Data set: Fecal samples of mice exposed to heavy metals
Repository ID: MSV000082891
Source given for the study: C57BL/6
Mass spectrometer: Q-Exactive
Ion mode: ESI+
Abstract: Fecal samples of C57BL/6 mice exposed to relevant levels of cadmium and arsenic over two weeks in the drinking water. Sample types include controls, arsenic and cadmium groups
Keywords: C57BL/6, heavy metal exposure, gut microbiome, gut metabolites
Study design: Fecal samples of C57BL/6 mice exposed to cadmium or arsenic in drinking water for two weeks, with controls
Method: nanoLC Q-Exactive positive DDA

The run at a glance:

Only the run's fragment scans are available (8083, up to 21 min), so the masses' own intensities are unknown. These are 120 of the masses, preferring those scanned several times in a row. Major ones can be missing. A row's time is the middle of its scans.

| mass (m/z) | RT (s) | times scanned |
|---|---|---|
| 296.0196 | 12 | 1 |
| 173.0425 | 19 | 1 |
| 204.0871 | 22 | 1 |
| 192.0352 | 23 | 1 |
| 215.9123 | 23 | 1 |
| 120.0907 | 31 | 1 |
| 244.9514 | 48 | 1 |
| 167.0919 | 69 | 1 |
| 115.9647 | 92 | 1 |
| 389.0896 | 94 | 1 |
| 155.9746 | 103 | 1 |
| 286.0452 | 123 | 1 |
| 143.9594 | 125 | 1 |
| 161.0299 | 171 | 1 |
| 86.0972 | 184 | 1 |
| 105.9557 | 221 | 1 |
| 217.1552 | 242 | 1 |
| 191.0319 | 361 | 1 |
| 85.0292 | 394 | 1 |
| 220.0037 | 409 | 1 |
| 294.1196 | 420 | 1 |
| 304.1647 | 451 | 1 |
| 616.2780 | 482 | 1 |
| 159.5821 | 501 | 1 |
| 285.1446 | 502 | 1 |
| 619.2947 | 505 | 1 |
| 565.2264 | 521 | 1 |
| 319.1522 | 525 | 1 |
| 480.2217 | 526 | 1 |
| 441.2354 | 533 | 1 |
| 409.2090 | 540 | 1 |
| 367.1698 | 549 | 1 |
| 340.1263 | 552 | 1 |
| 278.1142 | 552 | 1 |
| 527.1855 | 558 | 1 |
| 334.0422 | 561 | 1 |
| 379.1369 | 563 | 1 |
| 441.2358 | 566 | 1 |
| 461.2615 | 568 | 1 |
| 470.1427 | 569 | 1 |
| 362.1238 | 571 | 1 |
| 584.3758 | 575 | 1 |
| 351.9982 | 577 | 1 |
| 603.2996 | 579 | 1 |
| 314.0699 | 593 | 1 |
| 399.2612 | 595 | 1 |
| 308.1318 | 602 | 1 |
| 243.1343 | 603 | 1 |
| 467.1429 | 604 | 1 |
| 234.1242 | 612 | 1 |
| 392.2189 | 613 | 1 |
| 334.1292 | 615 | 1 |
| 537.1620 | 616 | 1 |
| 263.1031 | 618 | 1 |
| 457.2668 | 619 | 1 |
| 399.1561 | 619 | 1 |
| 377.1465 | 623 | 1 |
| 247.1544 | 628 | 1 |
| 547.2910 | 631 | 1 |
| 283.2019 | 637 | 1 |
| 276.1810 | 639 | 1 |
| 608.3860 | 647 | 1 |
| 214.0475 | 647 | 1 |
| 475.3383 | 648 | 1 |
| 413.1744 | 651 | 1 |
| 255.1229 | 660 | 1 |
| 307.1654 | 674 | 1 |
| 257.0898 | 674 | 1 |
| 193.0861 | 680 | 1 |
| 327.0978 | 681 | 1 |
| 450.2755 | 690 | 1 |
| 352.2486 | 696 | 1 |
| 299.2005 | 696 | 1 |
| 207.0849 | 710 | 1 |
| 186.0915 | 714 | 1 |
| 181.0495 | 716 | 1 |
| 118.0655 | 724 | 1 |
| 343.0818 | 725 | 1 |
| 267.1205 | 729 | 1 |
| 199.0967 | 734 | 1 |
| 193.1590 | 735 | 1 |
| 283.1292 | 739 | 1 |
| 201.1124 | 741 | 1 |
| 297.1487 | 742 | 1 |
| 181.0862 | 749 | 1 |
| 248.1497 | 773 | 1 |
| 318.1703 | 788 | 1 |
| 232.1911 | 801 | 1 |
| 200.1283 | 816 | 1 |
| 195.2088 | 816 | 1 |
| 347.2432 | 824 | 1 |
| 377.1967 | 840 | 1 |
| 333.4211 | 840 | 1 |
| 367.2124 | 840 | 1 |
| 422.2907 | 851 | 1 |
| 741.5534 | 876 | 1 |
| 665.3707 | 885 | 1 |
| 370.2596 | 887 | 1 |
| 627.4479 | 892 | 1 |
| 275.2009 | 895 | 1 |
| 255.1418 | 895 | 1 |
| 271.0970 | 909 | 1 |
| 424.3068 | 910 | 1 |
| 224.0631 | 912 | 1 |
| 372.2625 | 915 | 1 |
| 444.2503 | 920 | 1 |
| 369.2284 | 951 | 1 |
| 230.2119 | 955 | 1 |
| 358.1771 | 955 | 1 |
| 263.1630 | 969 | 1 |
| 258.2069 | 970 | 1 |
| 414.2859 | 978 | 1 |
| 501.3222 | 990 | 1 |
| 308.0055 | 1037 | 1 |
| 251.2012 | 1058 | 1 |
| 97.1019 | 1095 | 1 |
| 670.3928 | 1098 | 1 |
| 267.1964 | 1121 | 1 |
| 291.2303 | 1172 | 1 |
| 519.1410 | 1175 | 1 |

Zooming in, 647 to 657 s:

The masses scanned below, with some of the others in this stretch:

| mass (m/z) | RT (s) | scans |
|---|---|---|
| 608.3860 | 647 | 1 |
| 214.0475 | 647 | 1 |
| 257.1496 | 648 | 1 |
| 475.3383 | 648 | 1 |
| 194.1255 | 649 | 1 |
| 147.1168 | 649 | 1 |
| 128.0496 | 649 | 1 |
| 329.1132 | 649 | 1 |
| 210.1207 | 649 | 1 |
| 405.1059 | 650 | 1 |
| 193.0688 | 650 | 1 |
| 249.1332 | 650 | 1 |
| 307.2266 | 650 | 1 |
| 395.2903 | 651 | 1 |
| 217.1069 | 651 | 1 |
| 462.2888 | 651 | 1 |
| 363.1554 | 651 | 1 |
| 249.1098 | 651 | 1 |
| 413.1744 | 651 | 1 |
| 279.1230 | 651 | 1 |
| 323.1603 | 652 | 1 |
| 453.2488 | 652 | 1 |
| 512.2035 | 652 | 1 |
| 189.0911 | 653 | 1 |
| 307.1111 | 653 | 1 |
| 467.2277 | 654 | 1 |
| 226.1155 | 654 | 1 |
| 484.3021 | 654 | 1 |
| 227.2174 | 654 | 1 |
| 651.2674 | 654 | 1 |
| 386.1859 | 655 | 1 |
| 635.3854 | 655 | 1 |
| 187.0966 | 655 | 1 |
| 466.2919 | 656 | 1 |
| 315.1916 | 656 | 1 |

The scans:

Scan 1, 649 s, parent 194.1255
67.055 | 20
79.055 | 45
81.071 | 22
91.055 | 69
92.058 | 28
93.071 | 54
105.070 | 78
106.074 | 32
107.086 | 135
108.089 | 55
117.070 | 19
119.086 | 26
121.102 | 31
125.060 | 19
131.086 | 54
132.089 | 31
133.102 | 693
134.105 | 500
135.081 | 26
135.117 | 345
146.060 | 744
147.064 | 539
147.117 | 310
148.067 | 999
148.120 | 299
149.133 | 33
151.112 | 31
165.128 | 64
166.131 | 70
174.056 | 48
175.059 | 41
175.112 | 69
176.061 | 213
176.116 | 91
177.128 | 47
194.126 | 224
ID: Tentative composition C12H17O2+. The selected precursor is its M+1 isotope peak.

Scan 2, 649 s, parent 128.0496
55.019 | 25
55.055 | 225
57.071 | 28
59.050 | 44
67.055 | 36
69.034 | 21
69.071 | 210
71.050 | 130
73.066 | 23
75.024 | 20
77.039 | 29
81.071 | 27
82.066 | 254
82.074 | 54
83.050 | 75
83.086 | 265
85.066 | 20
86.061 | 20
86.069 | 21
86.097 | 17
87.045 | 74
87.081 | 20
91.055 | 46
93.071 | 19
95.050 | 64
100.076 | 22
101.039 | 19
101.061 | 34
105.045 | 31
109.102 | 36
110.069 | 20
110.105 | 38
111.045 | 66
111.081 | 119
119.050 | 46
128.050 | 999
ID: Tentative composition C9H6N+. This ion alone may not settle the call. Some main peaks are unassigned, so the spectrum may be mixed.

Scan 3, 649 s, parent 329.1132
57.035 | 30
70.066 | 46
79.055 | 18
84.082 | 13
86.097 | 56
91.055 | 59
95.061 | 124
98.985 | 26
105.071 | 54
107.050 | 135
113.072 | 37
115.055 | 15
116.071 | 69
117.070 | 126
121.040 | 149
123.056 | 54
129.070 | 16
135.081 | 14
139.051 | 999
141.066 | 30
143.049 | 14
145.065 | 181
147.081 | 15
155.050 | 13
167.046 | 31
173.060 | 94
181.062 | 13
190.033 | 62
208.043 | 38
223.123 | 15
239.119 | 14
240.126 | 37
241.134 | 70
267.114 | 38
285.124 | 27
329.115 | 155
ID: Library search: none. Formula candidates: C17H17N2O5+ 0.30. Low-mass fragments fit 139.051 C6H7N2O2+, 123.056 C6H7N2O+, 117.070 C9H9+, 116.071 C5H10NO2+, 107.050 C7H7O+, 105.071 C8H9+, 95.061 C5H7N2+, 91.055 C7H7+, 86.097 C5H12N+.

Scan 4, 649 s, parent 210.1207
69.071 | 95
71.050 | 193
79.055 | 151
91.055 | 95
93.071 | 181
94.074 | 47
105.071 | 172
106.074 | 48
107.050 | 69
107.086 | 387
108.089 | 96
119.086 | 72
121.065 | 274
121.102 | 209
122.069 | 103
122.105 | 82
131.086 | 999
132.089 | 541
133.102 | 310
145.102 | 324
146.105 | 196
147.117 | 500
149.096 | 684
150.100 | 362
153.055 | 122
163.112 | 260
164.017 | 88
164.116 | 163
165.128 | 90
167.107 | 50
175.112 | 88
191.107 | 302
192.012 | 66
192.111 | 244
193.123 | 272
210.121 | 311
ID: Composition C12H17O3+; not identified further. The selected precursor is its M+1 isotope peak. (p = 0.98)

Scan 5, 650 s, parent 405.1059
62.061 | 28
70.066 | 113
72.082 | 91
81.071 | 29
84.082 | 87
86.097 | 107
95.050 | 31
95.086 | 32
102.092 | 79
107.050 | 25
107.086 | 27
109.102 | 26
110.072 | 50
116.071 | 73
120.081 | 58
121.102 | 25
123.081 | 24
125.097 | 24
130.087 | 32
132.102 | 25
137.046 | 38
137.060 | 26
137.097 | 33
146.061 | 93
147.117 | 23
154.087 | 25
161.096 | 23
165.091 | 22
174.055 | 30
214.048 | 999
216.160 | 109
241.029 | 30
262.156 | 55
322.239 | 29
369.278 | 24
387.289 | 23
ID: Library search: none. Formula candidates: C17H17N4O8+ 0.10. Low-mass fragments fit 120.081 C8H10N+, 116.071 C5H10NO2+, 102.092 C5H12NO+, 86.097 C5H12N+, 84.082 C5H10N+, 72.082 C4H10N+, 70.066 C4H8N+.

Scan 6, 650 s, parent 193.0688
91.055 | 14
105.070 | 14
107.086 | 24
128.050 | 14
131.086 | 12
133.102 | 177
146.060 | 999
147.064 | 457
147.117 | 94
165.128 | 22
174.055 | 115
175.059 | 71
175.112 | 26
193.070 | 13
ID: [M+H]+ of C10H9NO3; best candidate, uncertain: (2-oxo-2,3-dihydro-1H-indol-3-yl)acetic acid, O=C(O)CC1C(O)=Nc2ccccc21. The selected precursor is its M+1 isotope peak. (p = 0.70)

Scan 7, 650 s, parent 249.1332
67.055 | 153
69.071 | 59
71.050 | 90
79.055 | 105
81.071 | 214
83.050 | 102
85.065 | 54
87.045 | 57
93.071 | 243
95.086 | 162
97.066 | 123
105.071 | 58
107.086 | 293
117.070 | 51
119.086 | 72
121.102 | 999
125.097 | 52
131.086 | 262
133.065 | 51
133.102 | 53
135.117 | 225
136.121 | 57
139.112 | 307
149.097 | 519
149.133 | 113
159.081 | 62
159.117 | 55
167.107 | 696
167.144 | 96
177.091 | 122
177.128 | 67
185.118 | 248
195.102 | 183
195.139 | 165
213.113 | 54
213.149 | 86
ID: Likely formula C11H20O6 ([M+H]+, ion C11H21O6+). (p = 0.81).
Candidates for C11H20O6 [M+H]+, with the chance of each:
- 2,3-dihydroxyundecanedioic acid, O=C(O)CCCCCCCC(O)C(O)C(=O)O: 0.42
- none of these: 0.58
Peak formulas, by exact mass:
- 67.055 C5H7+
- 69.071 C5H9+
- 71.050 C4H7O+
- 79.055 C6H7+
- 81.071 C6H9+
- 83.050 C5H7O+
- 85.065 C5H9O+
- 87.045 C4H7O2+
- 93.071 C7H9+
- 95.086 C7H11+
- 97.066 C6H9O+
- 105.071 C8H9+
- 107.086 C8H11+
- 117.070 C9H9+
- 119.086 C9H11+
- 121.102 C9H13+
- 125.097 C8H13O+
- 131.086 C10H11+
- 133.065 C9H9O+
- 133.102 C10H13+
- 135.117 C10H15+
- 139.112 C9H15O+
- 149.097 C10H13O+
- 159.081 C11H11O+
- 167.107 C10H15O2+
- 177.091 C11H13O2+
- 185.118 C10H17O3+ (loss of CH2O2 + H2O)
- 195.102 C11H15O3+ (loss of 3 H2O)
- 213.113 C11H17O4+ (loss of 2 H2O)

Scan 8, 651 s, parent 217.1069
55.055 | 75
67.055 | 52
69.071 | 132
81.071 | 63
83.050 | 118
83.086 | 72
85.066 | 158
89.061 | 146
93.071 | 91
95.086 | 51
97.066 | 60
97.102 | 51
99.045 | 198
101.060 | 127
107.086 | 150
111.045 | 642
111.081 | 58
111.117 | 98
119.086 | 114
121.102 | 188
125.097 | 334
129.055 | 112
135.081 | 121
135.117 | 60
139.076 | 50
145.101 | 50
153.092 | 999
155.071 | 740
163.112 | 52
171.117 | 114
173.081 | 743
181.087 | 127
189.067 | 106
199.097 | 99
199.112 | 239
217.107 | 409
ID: Tentative composition C10H17O5+. This scan alone may not settle the call. (p = 0.72).
Peak formulas, by exact mass:
- 55.055 C4H7+
- 67.055 C5H7+
- 69.071 C5H9+
- 81.071 C6H9+
- 83.050 C5H7O+
- 83.086 C6H11+
- 85.066 C5H9O+
- 89.061 C4H9O2+
- 93.071 C7H9+
- 95.086 C7H11+
- 97.066 C6H9O+
- 97.102 C7H13+
- 99.045 C5H7O2+
- 101.060 C5H9O2+
- 107.086 C8H11+
- 111.045 C6H7O2+
- 111.081 C7H11O+
- 111.117 C8H15+
- 119.086 C9H11+
- 121.102 C9H13+ (loss of CH4O5)
- 125.097 C8H13O+ (loss of C2H4O4)
- 129.055 C6H9O3+ (loss of C4H8O2)
- 135.081 C9H11O+
- 139.076 C8H11O2+ (loss of C2H6O3)
- 153.092 C9H13O2+ (loss of CH2O2 + H2O)
- 155.071 C8H11O3+ (loss of C2H6O2)
- 173.081 C8H13O4+ (loss of C2H4O)
- 181.087 C10H13O3+ (loss of 2 H2O)
- 199.097 C10H15O4+ (loss of H2O)
- 217.107 precursor

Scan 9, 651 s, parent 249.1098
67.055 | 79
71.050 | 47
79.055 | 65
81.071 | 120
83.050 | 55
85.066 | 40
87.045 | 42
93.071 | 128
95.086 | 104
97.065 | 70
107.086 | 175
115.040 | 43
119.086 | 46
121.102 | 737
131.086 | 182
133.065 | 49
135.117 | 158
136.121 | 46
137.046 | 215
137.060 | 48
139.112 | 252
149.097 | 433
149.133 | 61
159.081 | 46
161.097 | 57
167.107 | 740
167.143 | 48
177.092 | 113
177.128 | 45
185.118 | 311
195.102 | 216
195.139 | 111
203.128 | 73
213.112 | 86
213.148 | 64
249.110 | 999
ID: Likely formula C12H18O4 ([M+Na]+, ion C12H18NaO4+). This scan alone may not settle the call. (p = 0.88).
Peak formulas, by exact mass:
- 67.055 C5H7+
- 71.050 C4H7O+
- 79.055 C6H7+
- 81.071 C6H9+
- 83.050 C5H7O+
- 85.066 C5H9O+
- 87.045 C4H7O2+
- 93.071 C7H9+
- 95.086 C7H11+
- 97.065 C6H9O+
- 107.086 C8H11+
- 115.040 C5H7O3+
- 119.086 C9H11+
- 121.102 C9H13+
- 131.086 C10H11+
- 133.065 C9H9O+
- 135.117 C10H15+
- 137.060 C8H9O2+
- 139.112 C9H15O+
- 149.097 C10H13O+
- 159.081 C11H11O+
- 161.097 C11H13O+
- 167.107 C10H15O2+ (loss of C2H3NaO2)
- 177.092 C11H13O2+
- 185.118 C10H17O3+ (loss of C2HNaO)
- 195.102 C11H15O3+ (loss of CH3NaO)
- 213.112 C11H17O4+ (loss of CHNa)
- 249.110 precursor

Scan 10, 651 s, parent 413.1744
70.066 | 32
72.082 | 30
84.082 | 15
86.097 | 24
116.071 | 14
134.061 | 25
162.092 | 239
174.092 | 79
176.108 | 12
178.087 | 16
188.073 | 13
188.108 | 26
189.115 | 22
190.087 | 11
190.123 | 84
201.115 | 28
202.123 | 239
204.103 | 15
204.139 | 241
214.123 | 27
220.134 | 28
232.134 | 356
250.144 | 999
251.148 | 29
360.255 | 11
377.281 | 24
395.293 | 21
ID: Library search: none. Formula candidates: C19H29N2O6S+ 0.34; C22H26ClN4O2+ 0.12.

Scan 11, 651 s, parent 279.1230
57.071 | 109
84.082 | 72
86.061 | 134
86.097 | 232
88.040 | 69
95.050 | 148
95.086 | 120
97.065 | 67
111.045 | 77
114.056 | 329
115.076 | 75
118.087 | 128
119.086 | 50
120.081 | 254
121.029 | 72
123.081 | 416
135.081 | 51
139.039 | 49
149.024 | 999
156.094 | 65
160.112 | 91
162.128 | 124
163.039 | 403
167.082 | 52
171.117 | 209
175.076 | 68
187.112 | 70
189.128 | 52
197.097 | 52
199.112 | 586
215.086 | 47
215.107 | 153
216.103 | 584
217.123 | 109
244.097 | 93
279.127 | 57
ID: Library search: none. No formula scored well. Neutral losses: CH2O2 + H2O to 215.107. Low-mass fragments fit 171.117 C13H15+, 160.112 C11H14N+, 135.081 C9H11O+, 123.081 C8H11O+, 120.081 C8H10N+, 119.086 C9H11+, 118.087 C5H12NO2+, 115.076 C6H11O2+, 114.056 C5H8NO2+, 111.045 C6H7O2+, 97.065 C6H9O+, 95.086 C7H11+, 95.050 C6H7O+, 88.040 C3H6NO2+, 86.097 C5H12N+, 86.061 C4H8NO+, 84.082 C5H10N+, 57.071 C4H9+.

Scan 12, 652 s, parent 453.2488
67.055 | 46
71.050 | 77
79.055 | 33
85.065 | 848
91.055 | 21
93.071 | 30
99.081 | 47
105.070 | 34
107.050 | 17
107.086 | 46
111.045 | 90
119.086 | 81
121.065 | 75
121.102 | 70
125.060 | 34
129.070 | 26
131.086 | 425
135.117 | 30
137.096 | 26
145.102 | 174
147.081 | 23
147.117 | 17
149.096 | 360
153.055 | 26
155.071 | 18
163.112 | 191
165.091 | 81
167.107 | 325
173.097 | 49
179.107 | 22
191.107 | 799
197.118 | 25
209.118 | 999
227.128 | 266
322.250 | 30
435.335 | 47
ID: Elutes with scan 9, and together they fit one molecule, C12H18O4, as [M+Na]+ there and [2M+H]+ here. So this ion is probably C24H37O8+.
Peak formulas, by exact mass:
- 67.055 C5H7+
- 71.050 C4H7O+
- 85.065 C5H9O+
- 99.081 C6H11O+
- 107.086 C8H11+
- 111.045 C6H7O2+
- 119.086 C9H11+
- 121.065 C8H9O+
- 121.102 C9H13+
- 131.086 C10H11+
- 145.102 C11H13+
- 149.096 C10H13O+
- 163.112 C11H15O+
- 165.091 C10H13O2+
- 167.107 C10H15O2+
- 173.097 C12H13O+
- 191.107 C12H15O2+
- 209.118 C12H17O3+
- 227.128 C12H19O4+

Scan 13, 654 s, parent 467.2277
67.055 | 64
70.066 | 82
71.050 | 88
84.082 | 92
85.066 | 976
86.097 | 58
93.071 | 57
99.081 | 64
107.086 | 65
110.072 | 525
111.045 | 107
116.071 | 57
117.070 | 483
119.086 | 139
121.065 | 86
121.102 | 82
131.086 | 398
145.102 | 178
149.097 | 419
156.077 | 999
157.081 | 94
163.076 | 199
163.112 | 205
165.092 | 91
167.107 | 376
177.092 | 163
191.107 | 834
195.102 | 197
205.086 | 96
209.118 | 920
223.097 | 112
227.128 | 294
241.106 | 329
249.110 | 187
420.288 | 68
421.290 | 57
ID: Tentative composition C24H35O9+. This ion alone may not settle the call. (p = 0.64).
Peak formulas, by exact mass:
- 67.055 C5H7+
- 71.050 C4H7O+
- 85.066 C5H9O+
- 93.071 C7H9+
- 99.081 C6H11O+
- 107.086 C8H11+
- 111.045 C6H7O2+
- 117.070 C9H9+
- 119.086 C9H11+
- 121.065 C8H9O+
- 121.102 C9H13+
- 131.086 C10H11+
- 145.102 C11H13+
- 149.097 C10H13O+
- 163.076 C10H11O2+
- 163.112 C11H15O+
- 165.092 C10H13O2+
- 167.107 C10H15O2+
- 177.092 C11H13O2+
- 191.107 C12H15O2+
- 195.102 C11H15O3+
- 205.086 C12H13O3+
- 209.118 C12H17O3+
- 223.097 C12H15O4+
- 227.128 C12H19O4+

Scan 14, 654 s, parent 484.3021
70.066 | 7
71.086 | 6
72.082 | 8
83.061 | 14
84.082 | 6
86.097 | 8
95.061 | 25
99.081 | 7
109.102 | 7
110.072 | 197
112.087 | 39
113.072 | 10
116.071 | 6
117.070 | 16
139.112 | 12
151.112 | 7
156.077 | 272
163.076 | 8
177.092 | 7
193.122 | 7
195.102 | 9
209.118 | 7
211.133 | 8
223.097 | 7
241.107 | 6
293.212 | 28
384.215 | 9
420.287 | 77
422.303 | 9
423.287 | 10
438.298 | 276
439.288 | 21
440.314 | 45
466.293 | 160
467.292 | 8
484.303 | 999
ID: Tentative composition C24H42N3O7+. This ion alone may not settle the call. (p = 0.71).
Peak formulas, by exact mass:
- 83.061 C4H7N2+
- 95.061 C5H7N2+
- 110.072 C5H8N3+
- 112.087 C5H10N3+
- 117.070 C9H9+
- 139.112 C9H15O+
- 156.077 C6H10N3O2+
- 293.212 C18H29O3+
- 420.287 C23H38N3O4+ (loss of CH2O2 + H2O)
- 438.298 C23H40N3O5+ (loss of CH2O2)
- 440.314 C23H42N3O5+ (loss of CO2)
- 466.293 C24H40N3O6+ (loss of H2O)
- 484.303 precursor

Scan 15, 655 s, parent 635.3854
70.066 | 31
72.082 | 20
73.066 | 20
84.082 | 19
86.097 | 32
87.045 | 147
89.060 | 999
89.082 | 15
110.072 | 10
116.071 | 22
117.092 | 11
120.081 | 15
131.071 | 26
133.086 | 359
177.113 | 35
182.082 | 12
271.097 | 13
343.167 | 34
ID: Likely HO-PEG14-OH, OCCOCCOCCOCCOCCOCCOCCOCCOCCOCCOCCOCCOCCOCCO (C28H58O15, [M+H]+). (p = 0.82).
Candidates for C28H58O15 [M+H]+, with the chance of each:
- HO-PEG14-OH, OCCOCCOCCOCCOCCOCCOCCOCCOCCOCCOCCOCCOCCOCCO: 0.82
- none of these: 0.18
Peak formulas, by exact mass:
- 87.045 C4H7O2+
- 89.060 C4H9O2+
- 133.086 C6H13O3+

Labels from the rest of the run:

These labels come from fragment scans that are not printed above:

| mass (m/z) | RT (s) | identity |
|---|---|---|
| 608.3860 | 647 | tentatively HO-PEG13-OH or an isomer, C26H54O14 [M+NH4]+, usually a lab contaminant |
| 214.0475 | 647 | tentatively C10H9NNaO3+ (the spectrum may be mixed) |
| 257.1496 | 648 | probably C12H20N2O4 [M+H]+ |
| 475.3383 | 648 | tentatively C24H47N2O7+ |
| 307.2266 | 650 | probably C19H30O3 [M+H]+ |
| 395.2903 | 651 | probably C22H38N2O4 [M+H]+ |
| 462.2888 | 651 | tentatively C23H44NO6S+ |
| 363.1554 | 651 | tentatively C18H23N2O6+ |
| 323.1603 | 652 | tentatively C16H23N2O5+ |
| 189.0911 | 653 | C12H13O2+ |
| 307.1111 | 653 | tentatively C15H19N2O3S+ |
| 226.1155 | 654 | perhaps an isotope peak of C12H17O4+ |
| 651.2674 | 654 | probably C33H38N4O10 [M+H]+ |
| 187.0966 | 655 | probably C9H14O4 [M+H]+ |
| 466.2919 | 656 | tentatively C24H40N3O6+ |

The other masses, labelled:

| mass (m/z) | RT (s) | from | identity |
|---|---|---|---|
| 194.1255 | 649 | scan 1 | perhaps an isotope peak of C12H17O2+ |
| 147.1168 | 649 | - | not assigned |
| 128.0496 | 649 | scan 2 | tentatively C9H6N+ (the spectrum may be mixed) |
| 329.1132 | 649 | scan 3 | not assigned |
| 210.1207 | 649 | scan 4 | perhaps an isotope peak of C12H17O3+ |
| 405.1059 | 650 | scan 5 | not assigned |
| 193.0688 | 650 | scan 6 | perhaps an isotope peak of C10H10NO3+ |
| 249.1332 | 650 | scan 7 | probably C11H20O6 [M+H]+ |
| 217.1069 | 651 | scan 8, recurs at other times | tentatively C10H17O5+ (perhaps background, or a peak's tail) |
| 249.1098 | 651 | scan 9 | probably C12H18O4 [M+Na]+ |
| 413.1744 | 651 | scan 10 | not assigned |
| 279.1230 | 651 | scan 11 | not assigned |
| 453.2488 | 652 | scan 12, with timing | probably [2M+H]+ of the molecule that gives 249.1098 (C12H18O4) |
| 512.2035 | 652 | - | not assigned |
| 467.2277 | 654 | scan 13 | tentatively C24H35O9+ |
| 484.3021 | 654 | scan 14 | tentatively C24H42N3O7+ |
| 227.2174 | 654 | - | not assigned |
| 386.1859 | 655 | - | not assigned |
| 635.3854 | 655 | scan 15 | likely HO-PEG14-OH, C28H58O15 [M+H]+, usually a lab contaminant |
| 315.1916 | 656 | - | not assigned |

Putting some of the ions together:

- At 651 s, 2 masses probably come from one molecule, C12H18O4: 249.1098 [M+Na]+ and 453.2488 [2M+H]+.